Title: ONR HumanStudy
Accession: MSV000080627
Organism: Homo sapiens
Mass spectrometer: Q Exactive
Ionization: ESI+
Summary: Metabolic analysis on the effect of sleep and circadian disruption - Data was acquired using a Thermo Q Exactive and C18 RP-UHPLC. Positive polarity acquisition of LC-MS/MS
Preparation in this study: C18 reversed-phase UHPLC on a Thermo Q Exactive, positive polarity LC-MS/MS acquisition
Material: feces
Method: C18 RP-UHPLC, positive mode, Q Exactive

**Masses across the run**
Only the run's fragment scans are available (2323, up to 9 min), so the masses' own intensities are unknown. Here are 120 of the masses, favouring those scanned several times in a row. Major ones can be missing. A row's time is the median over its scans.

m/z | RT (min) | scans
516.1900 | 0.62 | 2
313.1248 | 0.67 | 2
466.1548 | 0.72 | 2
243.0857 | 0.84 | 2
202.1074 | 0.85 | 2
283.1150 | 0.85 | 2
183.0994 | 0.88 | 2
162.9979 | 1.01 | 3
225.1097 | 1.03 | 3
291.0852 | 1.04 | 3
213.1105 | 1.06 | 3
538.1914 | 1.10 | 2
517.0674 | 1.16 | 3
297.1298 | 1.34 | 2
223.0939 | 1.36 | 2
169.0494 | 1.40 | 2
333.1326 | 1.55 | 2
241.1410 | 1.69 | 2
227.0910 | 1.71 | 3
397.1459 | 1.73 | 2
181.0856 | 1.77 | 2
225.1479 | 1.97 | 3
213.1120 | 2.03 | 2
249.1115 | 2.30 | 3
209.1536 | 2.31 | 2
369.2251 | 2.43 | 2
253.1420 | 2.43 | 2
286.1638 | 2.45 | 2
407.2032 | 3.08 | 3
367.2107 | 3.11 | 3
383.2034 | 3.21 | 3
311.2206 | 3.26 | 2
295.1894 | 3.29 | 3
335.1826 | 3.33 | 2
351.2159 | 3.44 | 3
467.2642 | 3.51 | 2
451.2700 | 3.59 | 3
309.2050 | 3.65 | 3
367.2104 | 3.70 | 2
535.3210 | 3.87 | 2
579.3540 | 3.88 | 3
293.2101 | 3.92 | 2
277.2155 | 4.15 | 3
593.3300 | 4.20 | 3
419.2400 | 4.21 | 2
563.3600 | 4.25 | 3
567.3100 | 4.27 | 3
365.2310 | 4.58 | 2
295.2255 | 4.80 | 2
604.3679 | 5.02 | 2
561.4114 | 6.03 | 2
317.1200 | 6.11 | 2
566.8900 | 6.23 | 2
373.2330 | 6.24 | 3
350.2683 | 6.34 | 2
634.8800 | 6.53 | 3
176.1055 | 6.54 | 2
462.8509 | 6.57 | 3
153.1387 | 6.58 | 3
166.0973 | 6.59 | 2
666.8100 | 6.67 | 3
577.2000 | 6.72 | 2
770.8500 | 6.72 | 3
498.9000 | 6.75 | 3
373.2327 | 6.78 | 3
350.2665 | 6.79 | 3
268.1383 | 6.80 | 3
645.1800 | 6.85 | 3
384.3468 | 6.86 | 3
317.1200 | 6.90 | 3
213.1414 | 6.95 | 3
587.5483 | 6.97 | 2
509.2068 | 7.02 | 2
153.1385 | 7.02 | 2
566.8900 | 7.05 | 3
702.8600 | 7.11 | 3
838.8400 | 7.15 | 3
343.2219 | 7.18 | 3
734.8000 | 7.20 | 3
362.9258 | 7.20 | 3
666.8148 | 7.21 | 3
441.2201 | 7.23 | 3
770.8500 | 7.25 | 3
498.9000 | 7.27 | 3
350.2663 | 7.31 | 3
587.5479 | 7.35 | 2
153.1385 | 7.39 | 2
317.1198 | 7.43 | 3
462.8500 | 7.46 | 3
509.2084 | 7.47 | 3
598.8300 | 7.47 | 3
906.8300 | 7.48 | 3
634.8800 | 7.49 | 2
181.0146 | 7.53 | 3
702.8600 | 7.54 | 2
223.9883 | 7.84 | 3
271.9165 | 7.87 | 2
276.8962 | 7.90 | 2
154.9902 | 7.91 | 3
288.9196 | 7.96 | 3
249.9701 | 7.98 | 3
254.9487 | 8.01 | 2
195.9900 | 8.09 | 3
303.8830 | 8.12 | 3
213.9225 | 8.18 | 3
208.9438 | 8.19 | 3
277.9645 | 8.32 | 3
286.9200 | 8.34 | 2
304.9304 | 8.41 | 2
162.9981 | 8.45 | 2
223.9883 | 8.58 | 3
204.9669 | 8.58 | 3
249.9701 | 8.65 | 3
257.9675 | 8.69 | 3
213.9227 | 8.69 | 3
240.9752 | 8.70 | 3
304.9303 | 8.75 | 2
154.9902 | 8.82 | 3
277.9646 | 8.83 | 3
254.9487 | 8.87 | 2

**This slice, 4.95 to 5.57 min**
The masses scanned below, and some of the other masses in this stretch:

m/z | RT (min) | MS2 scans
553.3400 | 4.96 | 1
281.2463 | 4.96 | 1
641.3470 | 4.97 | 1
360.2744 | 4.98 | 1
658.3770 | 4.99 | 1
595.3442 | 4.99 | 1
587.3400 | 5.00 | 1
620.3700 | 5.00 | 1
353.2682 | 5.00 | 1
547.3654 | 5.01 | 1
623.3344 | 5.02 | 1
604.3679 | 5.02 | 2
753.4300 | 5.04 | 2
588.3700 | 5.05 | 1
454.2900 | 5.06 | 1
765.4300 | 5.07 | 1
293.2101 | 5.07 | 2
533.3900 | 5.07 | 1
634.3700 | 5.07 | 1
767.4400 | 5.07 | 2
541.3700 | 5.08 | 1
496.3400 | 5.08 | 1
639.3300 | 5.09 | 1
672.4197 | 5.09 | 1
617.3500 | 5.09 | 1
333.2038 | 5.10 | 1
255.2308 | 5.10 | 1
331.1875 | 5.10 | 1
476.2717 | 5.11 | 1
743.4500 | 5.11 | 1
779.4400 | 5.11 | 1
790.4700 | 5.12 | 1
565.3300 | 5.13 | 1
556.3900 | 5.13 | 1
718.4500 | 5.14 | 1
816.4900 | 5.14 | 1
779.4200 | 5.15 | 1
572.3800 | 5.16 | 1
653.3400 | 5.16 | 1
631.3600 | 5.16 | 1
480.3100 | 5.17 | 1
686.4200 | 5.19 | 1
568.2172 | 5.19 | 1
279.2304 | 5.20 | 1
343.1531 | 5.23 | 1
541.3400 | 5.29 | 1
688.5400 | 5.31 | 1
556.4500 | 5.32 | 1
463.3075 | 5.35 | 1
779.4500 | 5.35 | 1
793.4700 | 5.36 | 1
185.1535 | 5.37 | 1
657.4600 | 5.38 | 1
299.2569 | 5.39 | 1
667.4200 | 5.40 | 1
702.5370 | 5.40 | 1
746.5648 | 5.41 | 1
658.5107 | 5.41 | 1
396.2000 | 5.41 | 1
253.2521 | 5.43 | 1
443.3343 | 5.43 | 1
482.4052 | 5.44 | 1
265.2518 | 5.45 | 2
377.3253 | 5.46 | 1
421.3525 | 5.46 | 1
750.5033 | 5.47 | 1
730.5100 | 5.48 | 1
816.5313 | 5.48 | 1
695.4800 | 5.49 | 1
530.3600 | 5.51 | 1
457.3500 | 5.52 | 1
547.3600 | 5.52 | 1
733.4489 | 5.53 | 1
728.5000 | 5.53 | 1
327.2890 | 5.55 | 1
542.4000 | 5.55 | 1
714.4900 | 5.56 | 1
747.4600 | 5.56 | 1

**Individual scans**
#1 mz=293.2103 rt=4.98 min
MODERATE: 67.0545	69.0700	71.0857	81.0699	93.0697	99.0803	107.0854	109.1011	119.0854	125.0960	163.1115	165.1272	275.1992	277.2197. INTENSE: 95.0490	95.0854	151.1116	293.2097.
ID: The ion is C18H29O3+. Estimated probability 1.00.
Fragment ions:
- m/z 293.2097 C18H29O3+ (precursor)
- m/z 275.1992 C18H27O2+ (H2O lost)
- m/z 165.1272 C11H17O+
- m/z 163.1115 C11H15O+
- m/z 151.1116 C10H15O+
- m/z 119.0854 C9H11+
- m/z 109.1011 C8H13+
- m/z 107.0854 C8H11+
- m/z 99.0803 C6H11O+
- m/z 95.0854 C7H11+
- m/z 95.0490 C6H7O+
- m/z 93.0697 C7H9+
- m/z 81.0699 C6H9+
- m/z 71.0857 C5H11+
- m/z 69.0700 C5H9+
- m/z 67.0545 C5H7+

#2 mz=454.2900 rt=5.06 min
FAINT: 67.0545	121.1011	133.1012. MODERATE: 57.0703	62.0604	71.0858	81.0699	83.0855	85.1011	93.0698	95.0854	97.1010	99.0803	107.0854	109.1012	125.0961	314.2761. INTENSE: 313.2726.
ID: lysophosphatidylethanolamine; LPE 16:0; C21H44NO7P; [M+H]+. The spectrum gives chain length, not branching or attachment site.
Fragment ions:
- m/z 313.2726 C19H37O3+
- m/z 133.1012 C10H13+
- m/z 109.1012 C8H13+
- m/z 107.0854 C8H11+
- m/z 99.0803 C6H11O+
- m/z 97.1010 C7H13+
- m/z 95.0854 C7H11+
- m/z 93.0698 C7H9+
- m/z 85.1011 C6H13+
- m/z 83.0855 C6H11+
- m/z 81.0699 C6H9+
- m/z 71.0858 C5H11+
- m/z 67.0545 C5H7+
- m/z 62.0604 C2H8NO+
- m/z 57.0703 C4H9+

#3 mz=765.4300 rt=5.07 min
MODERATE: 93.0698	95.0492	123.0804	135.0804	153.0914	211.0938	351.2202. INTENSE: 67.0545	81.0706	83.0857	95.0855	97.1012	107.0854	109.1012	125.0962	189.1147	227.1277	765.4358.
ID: Ion C39H66NaO13+, likely [M+Na]+ of C39H66O13; structure open. A better scan would help confirm this. Estimated probability 0.71.
Fragment ions:
- m/z 765.4358 C39H66NaO13+ (precursor)
- m/z 227.1277 C12H19O4+
- m/z 211.0938 C9H16NaO4+
- m/z 153.0914 C9H13O2+
- m/z 135.0804 C9H11O+
- m/z 109.1012 C8H13+
- m/z 107.0854 C8H11+
- m/z 97.1012 C7H13+
- m/z 95.0855 C7H11+
- m/z 95.0492 C6H7O+
- m/z 93.0698 C7H9+
- m/z 83.0857 C6H11+
- m/z 81.0706 C6H9+
- m/z 67.0545 C5H7+

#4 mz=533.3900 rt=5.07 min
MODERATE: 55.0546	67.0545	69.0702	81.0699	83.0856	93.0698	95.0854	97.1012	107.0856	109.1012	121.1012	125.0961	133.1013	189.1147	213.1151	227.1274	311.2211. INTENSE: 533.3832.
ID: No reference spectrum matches. Formula: undetermined. Fragments with one fitting formula: 133.1013 C10H13+, 109.1012 C8H13+, 107.0856 C8H11+, 97.1012 C7H13+, 95.0854 C7H11+, 93.0698 C7H9+, 83.0856 C6H11+, 81.0699 C6H9+, 69.0702 C5H9+, 67.0545 C5H7+, 55.0546 C4H7+.

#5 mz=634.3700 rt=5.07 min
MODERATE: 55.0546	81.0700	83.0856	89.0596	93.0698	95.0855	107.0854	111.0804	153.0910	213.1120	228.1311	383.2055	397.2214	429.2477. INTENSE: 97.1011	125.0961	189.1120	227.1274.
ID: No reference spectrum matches. Formula: undetermined. Fragments with one fitting formula: 107.0854 C8H11+, 97.1011 C7H13+, 95.0855 C7H11+, 93.0698 C7H9+, 89.0596 C4H9O2+, 83.0856 C6H11+, 81.0700 C6H9+, 55.0546 C4H7+.

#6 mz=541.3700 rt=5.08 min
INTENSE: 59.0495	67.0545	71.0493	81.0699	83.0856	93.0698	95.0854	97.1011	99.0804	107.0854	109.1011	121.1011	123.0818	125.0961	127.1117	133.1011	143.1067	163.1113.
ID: Best ion formula, uncertain: C30H53O8+. Estimated probability 0.56.
Fragment ions:
- m/z 163.1113 C11H15O+
- m/z 143.1067 C8H15O2+
- m/z 133.1011 C10H13+
- m/z 127.1117 C8H15O+
- m/z 109.1011 C8H13+
- m/z 107.0854 C8H11+
- m/z 99.0804 C6H11O+
- m/z 97.1011 C7H13+
- m/z 95.0854 C7H11+
- m/z 93.0698 C7H9+
- m/z 83.0856 C6H11+
- m/z 81.0699 C6H9+
- m/z 71.0493 C4H7O+
- m/z 67.0545 C5H7+
- m/z 59.0495 C3H7O+

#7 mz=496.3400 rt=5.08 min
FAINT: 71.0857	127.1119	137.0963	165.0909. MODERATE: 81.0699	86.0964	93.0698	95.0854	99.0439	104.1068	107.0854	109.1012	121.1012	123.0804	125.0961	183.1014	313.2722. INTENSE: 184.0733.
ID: Level 3: LPC 16:0 | C24H50NO7P | [M+H]+.
Fragment ions:
- m/z 313.2722 C19H37O3+
- m/z 184.0733 C5H15NO4P+
- m/z 183.1014 C10H15O3+
- m/z 165.0909 C10H13O2+
- m/z 137.0963 C9H13O+
- m/z 127.1119 C8H15O+
- m/z 109.1012 C8H13+
- m/z 107.0854 C8H11+
- m/z 104.1068 C5H14NO+
- m/z 99.0439 C5H7O2+
- m/z 95.0854 C7H11+
- m/z 93.0698 C7H9+
- m/z 86.0964 C5H12N+
- m/z 81.0699 C6H9+
- m/z 71.0857 C5H11+

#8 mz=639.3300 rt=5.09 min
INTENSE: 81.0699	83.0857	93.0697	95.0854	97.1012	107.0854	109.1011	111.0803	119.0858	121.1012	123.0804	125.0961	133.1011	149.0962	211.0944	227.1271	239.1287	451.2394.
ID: Best ion formula, uncertain: C31H52NaO12+.
Fragment ions:
- m/z 239.1287 C13H19O4+
- m/z 149.0962 C10H13O+
- m/z 133.1011 C10H13+
- m/z 119.0858 C9H11+
- m/z 111.0803 C7H11O+
- m/z 109.1011 C8H13+
- m/z 107.0854 C8H11+
- m/z 97.1012 C7H13+
- m/z 95.0854 C7H11+
- m/z 93.0697 C7H9+
- m/z 83.0857 C6H11+
- m/z 81.0699 C6H9+

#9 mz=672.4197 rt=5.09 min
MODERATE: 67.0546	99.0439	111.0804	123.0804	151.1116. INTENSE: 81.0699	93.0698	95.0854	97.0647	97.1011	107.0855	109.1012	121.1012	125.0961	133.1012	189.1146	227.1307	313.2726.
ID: Best ion formula, uncertain: C31H62NO14+. Estimated probability 0.81.
Fragment ions:
- m/z 313.2726 C19H37O3+
- m/z 151.1116 C10H15O+
- m/z 133.1012 C10H13+
- m/z 111.0804 C7H11O+
- m/z 109.1012 C8H13+
- m/z 107.0855 C8H11+
- m/z 99.0439 C5H7O2+
- m/z 97.1011 C7H13+
- m/z 97.0647 C6H9O+
- m/z 95.0854 C7H11+
- m/z 93.0698 C7H9+
- m/z 81.0699 C6H9+
- m/z 67.0546 C5H7+

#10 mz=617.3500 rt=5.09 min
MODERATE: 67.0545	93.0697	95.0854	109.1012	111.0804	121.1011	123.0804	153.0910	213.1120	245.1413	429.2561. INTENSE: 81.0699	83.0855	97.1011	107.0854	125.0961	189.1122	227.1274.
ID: Best ion formula, uncertain: C31H53O12+. This ion alone may not settle the call. Estimated probability 0.77.
Fragment ions:
- m/z 227.1274 C12H19O4+
- m/z 213.1120 C11H17O4+
- m/z 189.1122 C9H17O4+
- m/z 153.0910 C9H13O2+
- m/z 111.0804 C7H11O+
- m/z 109.1012 C8H13+
- m/z 107.0854 C8H11+
- m/z 97.1011 C7H13+
- m/z 95.0854 C7H11+
- m/z 93.0697 C7H9+
- m/z 83.0855 C6H11+
- m/z 81.0699 C6H9+
- m/z 67.0545 C5H7+

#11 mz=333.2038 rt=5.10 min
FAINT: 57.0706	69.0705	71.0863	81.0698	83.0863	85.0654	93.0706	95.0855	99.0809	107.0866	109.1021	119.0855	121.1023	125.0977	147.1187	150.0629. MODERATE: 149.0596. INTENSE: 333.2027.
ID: Ion C20H29O4+, likely [M+H]+ of C20H28O4; structure open. A better scan would help confirm this. Estimated probability 0.84.
Fragment ions:
- m/z 333.2027 C20H29O4+ (precursor)
- m/z 149.0596 C9H9O2+
- m/z 119.0855 C9H11+
- m/z 109.1021 C8H13+
- m/z 107.0866 C8H11+
- m/z 99.0809 C6H11O+
- m/z 95.0855 C7H11+
- m/z 93.0706 C7H9+
- m/z 85.0654 C5H9O+
- m/z 83.0863 C6H11+
- m/z 81.0698 C6H9+
- m/z 71.0863 C5H11+
- m/z 69.0705 C5H9+
- m/z 57.0706 C4H9+

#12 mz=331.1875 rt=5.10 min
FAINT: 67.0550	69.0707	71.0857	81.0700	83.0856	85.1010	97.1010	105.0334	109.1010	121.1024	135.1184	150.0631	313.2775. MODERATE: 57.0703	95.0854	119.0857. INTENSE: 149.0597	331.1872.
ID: Tentatively 2-(2-heptoxyethoxy)ethyl benzoate, CCCCCCCOCCOCCOC(=O)c1ccccc1 (C18H28O4, [M+Na]+). A better scan would help confirm this. Estimated probability 0.52.
Structure candidates for C18H28O4 [M+Na]+, most likely first:
- 52% 2-(2-heptoxyethoxy)ethyl benzoate, CCCCCCCOCCOCCOC(=O)c1ccccc1
- 48% none of these
Fragment ions:
- m/z 331.1872 C18H28NaO4+ (precursor)
- m/z 149.0597 C9H9O2+
- m/z 119.0857 C9H11+
- m/z 109.1010 C8H13+
- m/z 105.0334 C7H5O+
- m/z 97.1010 C7H13+
- m/z 95.0854 C7H11+
- m/z 85.1010 C6H13+
- m/z 83.0856 C6H11+
- m/z 81.0700 C6H9+
- m/z 71.0857 C5H11+
- m/z 69.0707 C5H9+
- m/z 67.0550 C5H7+
- m/z 57.0703 C4H9+

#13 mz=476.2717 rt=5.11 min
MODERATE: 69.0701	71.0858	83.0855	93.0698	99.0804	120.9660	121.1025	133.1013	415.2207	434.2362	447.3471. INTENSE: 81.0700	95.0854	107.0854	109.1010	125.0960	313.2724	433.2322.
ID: Elutes with scan 2, and the two masses fit one molecule, C21H44NO7P, as [M+H]+ there and [M+Na]+ here. Without that clue: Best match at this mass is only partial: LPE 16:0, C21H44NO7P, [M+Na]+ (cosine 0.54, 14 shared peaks). Formula: undetermined. Fragments with one fitting formula: 133.1013 C10H13+, 109.1010 C8H13+, 107.0854 C8H11+, 95.0854 C7H11+, 93.0698 C7H9+, 83.0855 C6H11+, 81.0700 C6H9+, 71.0858 C5H11+, 69.0701 C5H9+.

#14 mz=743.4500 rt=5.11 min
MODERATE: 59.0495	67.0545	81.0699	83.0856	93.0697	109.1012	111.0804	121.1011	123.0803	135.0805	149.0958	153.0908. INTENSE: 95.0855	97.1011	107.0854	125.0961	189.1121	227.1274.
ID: Elutes with scan 3, and together they fit one molecule, C39H66O13, as [M+Na]+ there and [M+H]+ here. So this ion is probably C39H67O13+.
Fragment ions:
- m/z 227.1274 C12H19O4+
- m/z 189.1121 C9H17O4+
- m/z 153.0908 C9H13O2+
- m/z 149.0958 C10H13O+
- m/z 135.0805 C9H11O+
- m/z 111.0804 C7H11O+
- m/z 109.1012 C8H13+
- m/z 107.0854 C8H11+
- m/z 97.1011 C7H13+
- m/z 95.0855 C7H11+
- m/z 93.0697 C7H9+
- m/z 83.0856 C6H11+
- m/z 81.0699 C6H9+
- m/z 67.0545 C5H7+
- m/z 59.0495 C3H7O+

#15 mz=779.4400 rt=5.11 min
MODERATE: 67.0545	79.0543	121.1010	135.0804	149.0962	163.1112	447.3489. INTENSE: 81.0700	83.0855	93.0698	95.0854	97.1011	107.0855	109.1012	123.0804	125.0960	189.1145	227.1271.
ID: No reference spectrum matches. Formula: undetermined. Fragments with one fitting formula: 109.1012 C8H13+, 107.0855 C8H11+, 97.1011 C7H13+, 95.0854 C7H11+, 93.0698 C7H9+, 83.0855 C6H11+, 81.0700 C6H9+, 79.0543 C6H7+, 67.0545 C5H7+.

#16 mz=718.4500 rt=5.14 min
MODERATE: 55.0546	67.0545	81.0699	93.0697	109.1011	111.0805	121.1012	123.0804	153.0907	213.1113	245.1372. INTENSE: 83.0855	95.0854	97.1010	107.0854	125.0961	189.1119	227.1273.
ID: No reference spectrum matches. Formula candidates: C40H64NO10+, score 0.13. Fragments with one fitting formula: 109.1011 C8H13+, 107.0854 C8H11+, 97.1010 C7H13+, 95.0854 C7H11+, 93.0697 C7H9+, 83.0855 C6H11+, 81.0699 C6H9+, 67.0545 C5H7+, 55.0546 C4H7+.

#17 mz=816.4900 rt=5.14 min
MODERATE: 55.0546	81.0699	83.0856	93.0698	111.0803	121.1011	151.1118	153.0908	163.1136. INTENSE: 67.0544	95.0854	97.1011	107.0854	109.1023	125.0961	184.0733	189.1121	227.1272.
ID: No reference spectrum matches. Formula: undetermined. Fragments with one fitting formula: 109.1023 C8H13+, 107.0854 C8H11+, 97.1011 C7H13+, 95.0854 C7H11+, 93.0698 C7H9+, 83.0856 C6H11+, 81.0699 C6H9+, 67.0544 C5H7+, 55.0546 C4H7+.

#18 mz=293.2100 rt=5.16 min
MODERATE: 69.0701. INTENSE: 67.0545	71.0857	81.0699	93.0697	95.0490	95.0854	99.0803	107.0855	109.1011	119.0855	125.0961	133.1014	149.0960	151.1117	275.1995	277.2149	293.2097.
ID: The ion is C18H29O3+. Estimated probability 1.00.
Fragment ions:
- m/z 293.2097 C18H29O3+ (precursor)
- m/z 275.1995 C18H27O2+ (H2O lost)
- m/z 151.1117 C10H15O+
- m/z 149.0960 C10H13O+
- m/z 133.1014 C10H13+
- m/z 119.0855 C9H11+
- m/z 109.1011 C8H13+
- m/z 107.0855 C8H11+
- m/z 99.0803 C6H11O+
- m/z 95.0854 C7H11+
- m/z 95.0490 C6H7O+
- m/z 93.0697 C7H9+
- m/z 81.0699 C6H9+
- m/z 71.0857 C5H11+
- m/z 69.0701 C5H9+
- m/z 67.0545 C5H7+

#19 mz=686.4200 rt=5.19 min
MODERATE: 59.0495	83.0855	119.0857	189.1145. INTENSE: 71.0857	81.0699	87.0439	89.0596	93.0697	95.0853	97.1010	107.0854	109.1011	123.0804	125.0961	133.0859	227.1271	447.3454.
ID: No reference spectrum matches. Formula: undetermined. Fragments with one fitting formula: 119.0857 C9H11+, 109.1011 C8H13+, 107.0854 C8H11+, 97.1010 C7H13+, 89.0596 C4H9O2+, 87.0439 C4H7O2+, 83.0855 C6H11+, 81.0699 C6H9+, 71.0857 C5H11+, 59.0495 C3H7O+.

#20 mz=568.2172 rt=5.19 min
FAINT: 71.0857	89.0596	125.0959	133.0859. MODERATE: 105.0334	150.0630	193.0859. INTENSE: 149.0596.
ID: Ion C30H34NO10+, likely [M+NH4]+ of C30H30O10; structure open. Estimated probability 0.89.
Structure candidates for C30H30O10 [M+NH4]+, most likely first:
- 18% O=C(OCCOCCOC(=O)c1ccccc1C(=O)OCCOCCOC(=O)c1ccccc1)c1ccccc1 (in silico)
- 82% none of these
Fragment ions:
- m/z 193.0859 C11H13O3+
- m/z 149.0596 C9H9O2+
- m/z 105.0334 C7H5O+
- m/z 89.0596 C4H9O2+

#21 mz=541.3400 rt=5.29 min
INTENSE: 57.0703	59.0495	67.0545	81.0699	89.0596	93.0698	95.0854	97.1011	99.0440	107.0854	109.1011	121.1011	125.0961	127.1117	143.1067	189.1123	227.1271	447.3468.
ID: Best ion formula, uncertain: C29H49O9+. This ion alone may not settle the call. Estimated probability 0.85.
Fragment ions:
- m/z 227.1271 C12H19O4+
- m/z 189.1123 C9H17O4+
- m/z 143.1067 C8H15O2+
- m/z 127.1117 C8H15O+
- m/z 109.1011 C8H13+
- m/z 107.0854 C8H11+
- m/z 99.0440 C5H7O2+
- m/z 97.1011 C7H13+
- m/z 95.0854 C7H11+
- m/z 93.0698 C7H9+
- m/z 89.0596 C4H9O2+
- m/z 81.0699 C6H9+
- m/z 67.0545 C5H7+
- m/z 59.0495 C3H7O+
- m/z 57.0703 C4H9+

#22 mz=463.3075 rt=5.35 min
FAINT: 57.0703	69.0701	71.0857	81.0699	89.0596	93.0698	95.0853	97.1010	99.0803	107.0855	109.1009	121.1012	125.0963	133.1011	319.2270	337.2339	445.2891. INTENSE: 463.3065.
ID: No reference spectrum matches. Formula candidates: C27H43O6+, score 0.12. Fragments with one fitting formula: 133.1011 C10H13+, 107.0855 C8H11+, 97.1010 C7H13+, 93.0698 C7H9+, 89.0596 C4H9O2+, 81.0699 C6H9+, 71.0857 C5H11+, 69.0701 C5H9+, 57.0703 C4H9+.

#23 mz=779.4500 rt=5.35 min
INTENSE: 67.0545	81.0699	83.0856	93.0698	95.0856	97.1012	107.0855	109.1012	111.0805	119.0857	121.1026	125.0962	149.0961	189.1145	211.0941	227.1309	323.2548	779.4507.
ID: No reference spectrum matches. Formula: undetermined. Fragments with one fitting formula: 119.0857 C9H11+, 109.1012 C8H13+, 107.0855 C8H11+, 97.1012 C7H13+, 95.0856 C7H11+, 93.0698 C7H9+, 83.0856 C6H11+, 81.0699 C6H9+, 67.0545 C5H7+.

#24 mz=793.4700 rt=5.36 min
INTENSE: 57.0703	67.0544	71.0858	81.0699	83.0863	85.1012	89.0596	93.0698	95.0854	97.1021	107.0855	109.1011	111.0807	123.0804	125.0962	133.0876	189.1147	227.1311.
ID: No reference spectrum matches. Formula: undetermined. Fragments with one fitting formula: 109.1011 C8H13+, 107.0855 C8H11+, 97.1021 C7H13+, 95.0854 C7H11+, 93.0698 C7H9+, 89.0596 C4H9O2+, 85.1012 C6H13+, 83.0863 C6H11+, 81.0699 C6H9+, 71.0858 C5H11+, 67.0544 C5H7+, 57.0703 C4H9+.

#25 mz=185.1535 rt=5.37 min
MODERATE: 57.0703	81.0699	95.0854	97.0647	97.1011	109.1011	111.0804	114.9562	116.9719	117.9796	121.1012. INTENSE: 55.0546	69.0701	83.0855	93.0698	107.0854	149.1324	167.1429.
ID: [M+H]+ of C11H20O2; probably delta-Undecalactone, CCCCCCC1CCCC(=O)O1 or a near isomer. Estimated probability 0.79.
Structure candidates, most likely first:
- 15% delta-Undecalactone, CCCCCCC1CCCC(=O)O1 as [M+H]+
- 6% 11-hydroxyundecanoic acid, O=C(O)CCCCCCCCCCO as [M+H-H2O]+
- 4% CCCCCCC1(C)CCC(=O)O1 as [M+H]+
- 75% none of these
Fragment ions:
- m/z 167.1429 C11H19O+ (H2O lost)
- m/z 149.1324 C11H17+ (2 H2O lost)
- m/z 111.0804 C7H11O+ (C4H10O lost)
- m/z 109.1011 C8H13+ (C3H8O2 lost)
- m/z 107.0854 C8H11+
- m/z 97.1011 C7H13+ (C4H8O2 lost)
- m/z 97.0647 C6H9O+ (C5H12O lost)
- m/z 95.0854 C7H11+ (C4H10O2 lost)
- m/z 93.0698 C7H9+
- m/z 83.0855 C6H11+
- m/z 81.0699 C6H9+
- m/z 69.0701 C5H9+
- m/z 57.0703 C4H9+
- m/z 55.0546 C4H7+

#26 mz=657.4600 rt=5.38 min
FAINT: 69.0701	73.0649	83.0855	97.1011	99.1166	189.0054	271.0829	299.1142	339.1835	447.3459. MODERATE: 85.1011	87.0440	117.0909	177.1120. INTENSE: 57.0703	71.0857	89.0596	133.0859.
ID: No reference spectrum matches. Formula: undetermined. Fragments with one fitting formula: 97.1011 C7H13+, 89.0596 C4H9O2+, 87.0440 C4H7O2+, 85.1011 C6H13+, 71.0857 C5H11+, 69.0701 C5H9+, 57.0703 C4H9+.

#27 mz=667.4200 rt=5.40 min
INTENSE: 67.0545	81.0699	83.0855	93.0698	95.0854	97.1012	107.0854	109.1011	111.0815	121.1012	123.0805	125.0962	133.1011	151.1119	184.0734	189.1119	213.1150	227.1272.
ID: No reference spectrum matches. Formula candidates: C40H59O8+, score 0.11. Fragments with one fitting formula: 133.1011 C10H13+, 111.0815 C7H11O+, 109.1011 C8H13+, 107.0854 C8H11+, 97.1012 C7H13+, 95.0854 C7H11+, 93.0698 C7H9+, 83.0855 C6H11+, 81.0699 C6H9+, 67.0545 C5H7+.

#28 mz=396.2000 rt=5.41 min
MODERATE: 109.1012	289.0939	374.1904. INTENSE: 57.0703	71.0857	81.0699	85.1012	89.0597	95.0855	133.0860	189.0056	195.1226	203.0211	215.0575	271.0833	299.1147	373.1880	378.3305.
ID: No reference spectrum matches. Formula: undetermined. Fragments with one fitting formula: 109.1012 C8H13+, 95.0855 C7H11+, 89.0597 C4H9O2+, 85.1012 C6H13+, 81.0699 C6H9+, 71.0857 C5H11+, 57.0703 C4H9+.

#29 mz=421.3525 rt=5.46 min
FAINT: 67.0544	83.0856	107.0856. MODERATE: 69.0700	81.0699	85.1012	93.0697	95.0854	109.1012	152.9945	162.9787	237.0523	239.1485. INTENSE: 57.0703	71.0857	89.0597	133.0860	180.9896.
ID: Ion C23H49O6+, likely [M+H]+ of C23H48O6; structure open. Estimated probability 0.90. Likely class: Organooxygen compounds.
Fragment ions:
- m/z 239.1485 C10H23O6+
- m/z 109.1012 C8H13+
- m/z 107.0856 C8H11+
- m/z 95.0854 C7H11+
- m/z 93.0697 C7H9+
- m/z 85.1012 C6H13+
- m/z 83.0856 C6H11+
- m/z 81.0699 C6H9+
- m/z 71.0857 C5H11+
- m/z 69.0700 C5H9+
- m/z 67.0544 C5H7+
- m/z 57.0703 C4H9+

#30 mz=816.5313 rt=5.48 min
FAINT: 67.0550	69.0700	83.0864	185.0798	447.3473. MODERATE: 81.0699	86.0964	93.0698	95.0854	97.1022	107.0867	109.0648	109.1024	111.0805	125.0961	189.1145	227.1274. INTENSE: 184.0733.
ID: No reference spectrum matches. Formula: undetermined. Fragments with one fitting formula: 109.1024 C8H13+, 107.0867 C8H11+, 97.1022 C7H13+, 95.0854 C7H11+, 93.0698 C7H9+, 86.0964 C5H12N+, 83.0864 C6H11+, 81.0699 C6H9+, 69.0700 C5H9+, 67.0550 C5H7+.

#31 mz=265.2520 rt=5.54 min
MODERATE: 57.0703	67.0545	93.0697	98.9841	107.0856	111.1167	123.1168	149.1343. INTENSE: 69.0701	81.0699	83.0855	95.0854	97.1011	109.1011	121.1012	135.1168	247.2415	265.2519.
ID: The ion is C18H33O+. Estimated probability 1.00. Likely class: Fatty Acyls.
Fragment ions:
- m/z 265.2519 C18H33O+ (precursor)
- m/z 247.2415 C18H31+ (H2O lost)
- m/z 135.1168 C10H15+
- m/z 123.1168 C9H15+
- m/z 111.1167 C8H15+
- m/z 109.1011 C8H13+
- m/z 107.0856 C8H11+
- m/z 97.1011 C7H13+
- m/z 95.0854 C7H11+
- m/z 93.0697 C7H9+
- m/z 83.0855 C6H11+
- m/z 81.0699 C6H9+
- m/z 69.0701 C5H9+
- m/z 67.0545 C5H7+
- m/z 57.0703 C4H9+

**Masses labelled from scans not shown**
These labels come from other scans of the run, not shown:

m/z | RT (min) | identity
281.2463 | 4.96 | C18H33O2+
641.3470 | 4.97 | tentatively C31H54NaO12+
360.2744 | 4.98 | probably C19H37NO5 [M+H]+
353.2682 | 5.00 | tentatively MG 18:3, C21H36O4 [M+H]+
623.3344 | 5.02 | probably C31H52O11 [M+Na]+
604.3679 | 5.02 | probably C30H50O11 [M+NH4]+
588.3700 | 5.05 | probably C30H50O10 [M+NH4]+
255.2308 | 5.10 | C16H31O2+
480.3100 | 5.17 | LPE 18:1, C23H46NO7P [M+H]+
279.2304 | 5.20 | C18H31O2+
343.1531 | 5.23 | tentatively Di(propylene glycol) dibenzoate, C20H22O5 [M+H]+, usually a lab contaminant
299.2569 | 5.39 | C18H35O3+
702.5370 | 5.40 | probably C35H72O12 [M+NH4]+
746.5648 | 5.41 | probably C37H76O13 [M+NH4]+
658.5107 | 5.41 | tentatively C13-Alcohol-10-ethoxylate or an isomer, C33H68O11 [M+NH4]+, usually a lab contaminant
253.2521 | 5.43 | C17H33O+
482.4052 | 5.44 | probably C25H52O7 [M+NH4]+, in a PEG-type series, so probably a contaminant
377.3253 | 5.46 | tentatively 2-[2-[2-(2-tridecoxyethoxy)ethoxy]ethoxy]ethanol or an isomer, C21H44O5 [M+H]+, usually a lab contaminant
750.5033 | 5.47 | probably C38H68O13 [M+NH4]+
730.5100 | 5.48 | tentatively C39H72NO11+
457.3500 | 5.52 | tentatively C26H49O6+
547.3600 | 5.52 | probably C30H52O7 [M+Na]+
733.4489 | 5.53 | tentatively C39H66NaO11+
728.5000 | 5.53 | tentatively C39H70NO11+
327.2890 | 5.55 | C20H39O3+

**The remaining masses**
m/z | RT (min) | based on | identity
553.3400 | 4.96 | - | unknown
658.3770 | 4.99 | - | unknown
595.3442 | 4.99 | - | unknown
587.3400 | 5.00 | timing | probably [M+H]+ of the molecule that gives 604.3679 (C30H50O11)
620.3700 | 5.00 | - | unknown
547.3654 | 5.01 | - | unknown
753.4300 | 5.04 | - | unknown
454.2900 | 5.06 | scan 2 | LPE 16:0, C21H44NO7P [M+H]+
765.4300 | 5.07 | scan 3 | probably C39H66O13 [M+Na]+
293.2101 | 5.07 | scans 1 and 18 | C18H29O3+
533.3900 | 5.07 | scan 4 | unknown
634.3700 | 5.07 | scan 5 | unknown
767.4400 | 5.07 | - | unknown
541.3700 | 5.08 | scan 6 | tentatively C30H53O8+
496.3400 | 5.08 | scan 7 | LPC 16:0, C24H50NO7P [M+H]+
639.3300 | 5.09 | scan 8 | tentatively C31H52NaO12+
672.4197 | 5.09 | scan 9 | tentatively C31H62NO14+
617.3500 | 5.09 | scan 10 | tentatively C31H53O12+
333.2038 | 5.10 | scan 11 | probably C20H28O4 [M+H]+
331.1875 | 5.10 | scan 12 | tentatively 2-(2-heptoxyethoxy)ethyl benzoate, C18H28O4 [M+Na]+, usually a lab contaminant
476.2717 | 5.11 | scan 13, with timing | probably [M+Na]+ of the molecule that gives 454.2900 (LPE 16:0)
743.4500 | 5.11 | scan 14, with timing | probably [M+H]+ of the molecule that gives 765.4300 (C39H66O13)
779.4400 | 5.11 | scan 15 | unknown
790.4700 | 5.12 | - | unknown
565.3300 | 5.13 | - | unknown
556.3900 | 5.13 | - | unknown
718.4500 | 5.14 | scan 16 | unknown
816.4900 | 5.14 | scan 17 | unknown
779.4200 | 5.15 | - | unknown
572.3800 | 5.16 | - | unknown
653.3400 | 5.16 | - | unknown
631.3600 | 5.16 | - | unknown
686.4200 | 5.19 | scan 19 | unknown
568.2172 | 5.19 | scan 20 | probably C30H30O10 [M+NH4]+
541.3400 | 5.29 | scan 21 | tentatively C29H49O9+
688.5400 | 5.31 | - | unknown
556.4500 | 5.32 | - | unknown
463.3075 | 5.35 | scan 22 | unknown
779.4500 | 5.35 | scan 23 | unknown
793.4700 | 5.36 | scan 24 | unknown
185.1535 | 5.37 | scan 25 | likely delta-Undecalactone or an isomer, C11H20O2 [M+H]+
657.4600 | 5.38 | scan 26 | unknown
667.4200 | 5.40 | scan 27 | unknown
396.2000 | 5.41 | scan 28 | unknown
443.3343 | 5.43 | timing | probably [M+Na]+ of the molecule that gives 421.3525 (C23H48O6)
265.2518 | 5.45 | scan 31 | C18H33O+
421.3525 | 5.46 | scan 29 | probably C23H48O6 [M+H]+
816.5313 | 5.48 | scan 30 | unknown
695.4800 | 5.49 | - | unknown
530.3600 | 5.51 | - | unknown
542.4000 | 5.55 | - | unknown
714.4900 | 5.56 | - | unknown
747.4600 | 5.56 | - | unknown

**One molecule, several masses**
- At 5.02 min, 2 masses probably come from one molecule, C30H50O11: 604.3679 [M+NH4]+ and 587.3400 [M+H]+.
- At 5.06 min, 2 masses probably come from one molecule, LPE 16:0 (C21H44NO7P): 454.2900 [M+H]+ and 476.2717 [M+Na]+.
- At 5.07 min, 2 masses probably come from one molecule, C39H66O13: 765.4300 [M+Na]+ and 743.4500 [M+H]+.
- At 5.46 min, 2 masses probably come from one molecule, C23H48O6: 421.3525 [M+H]+ and 443.3343 [M+Na]+.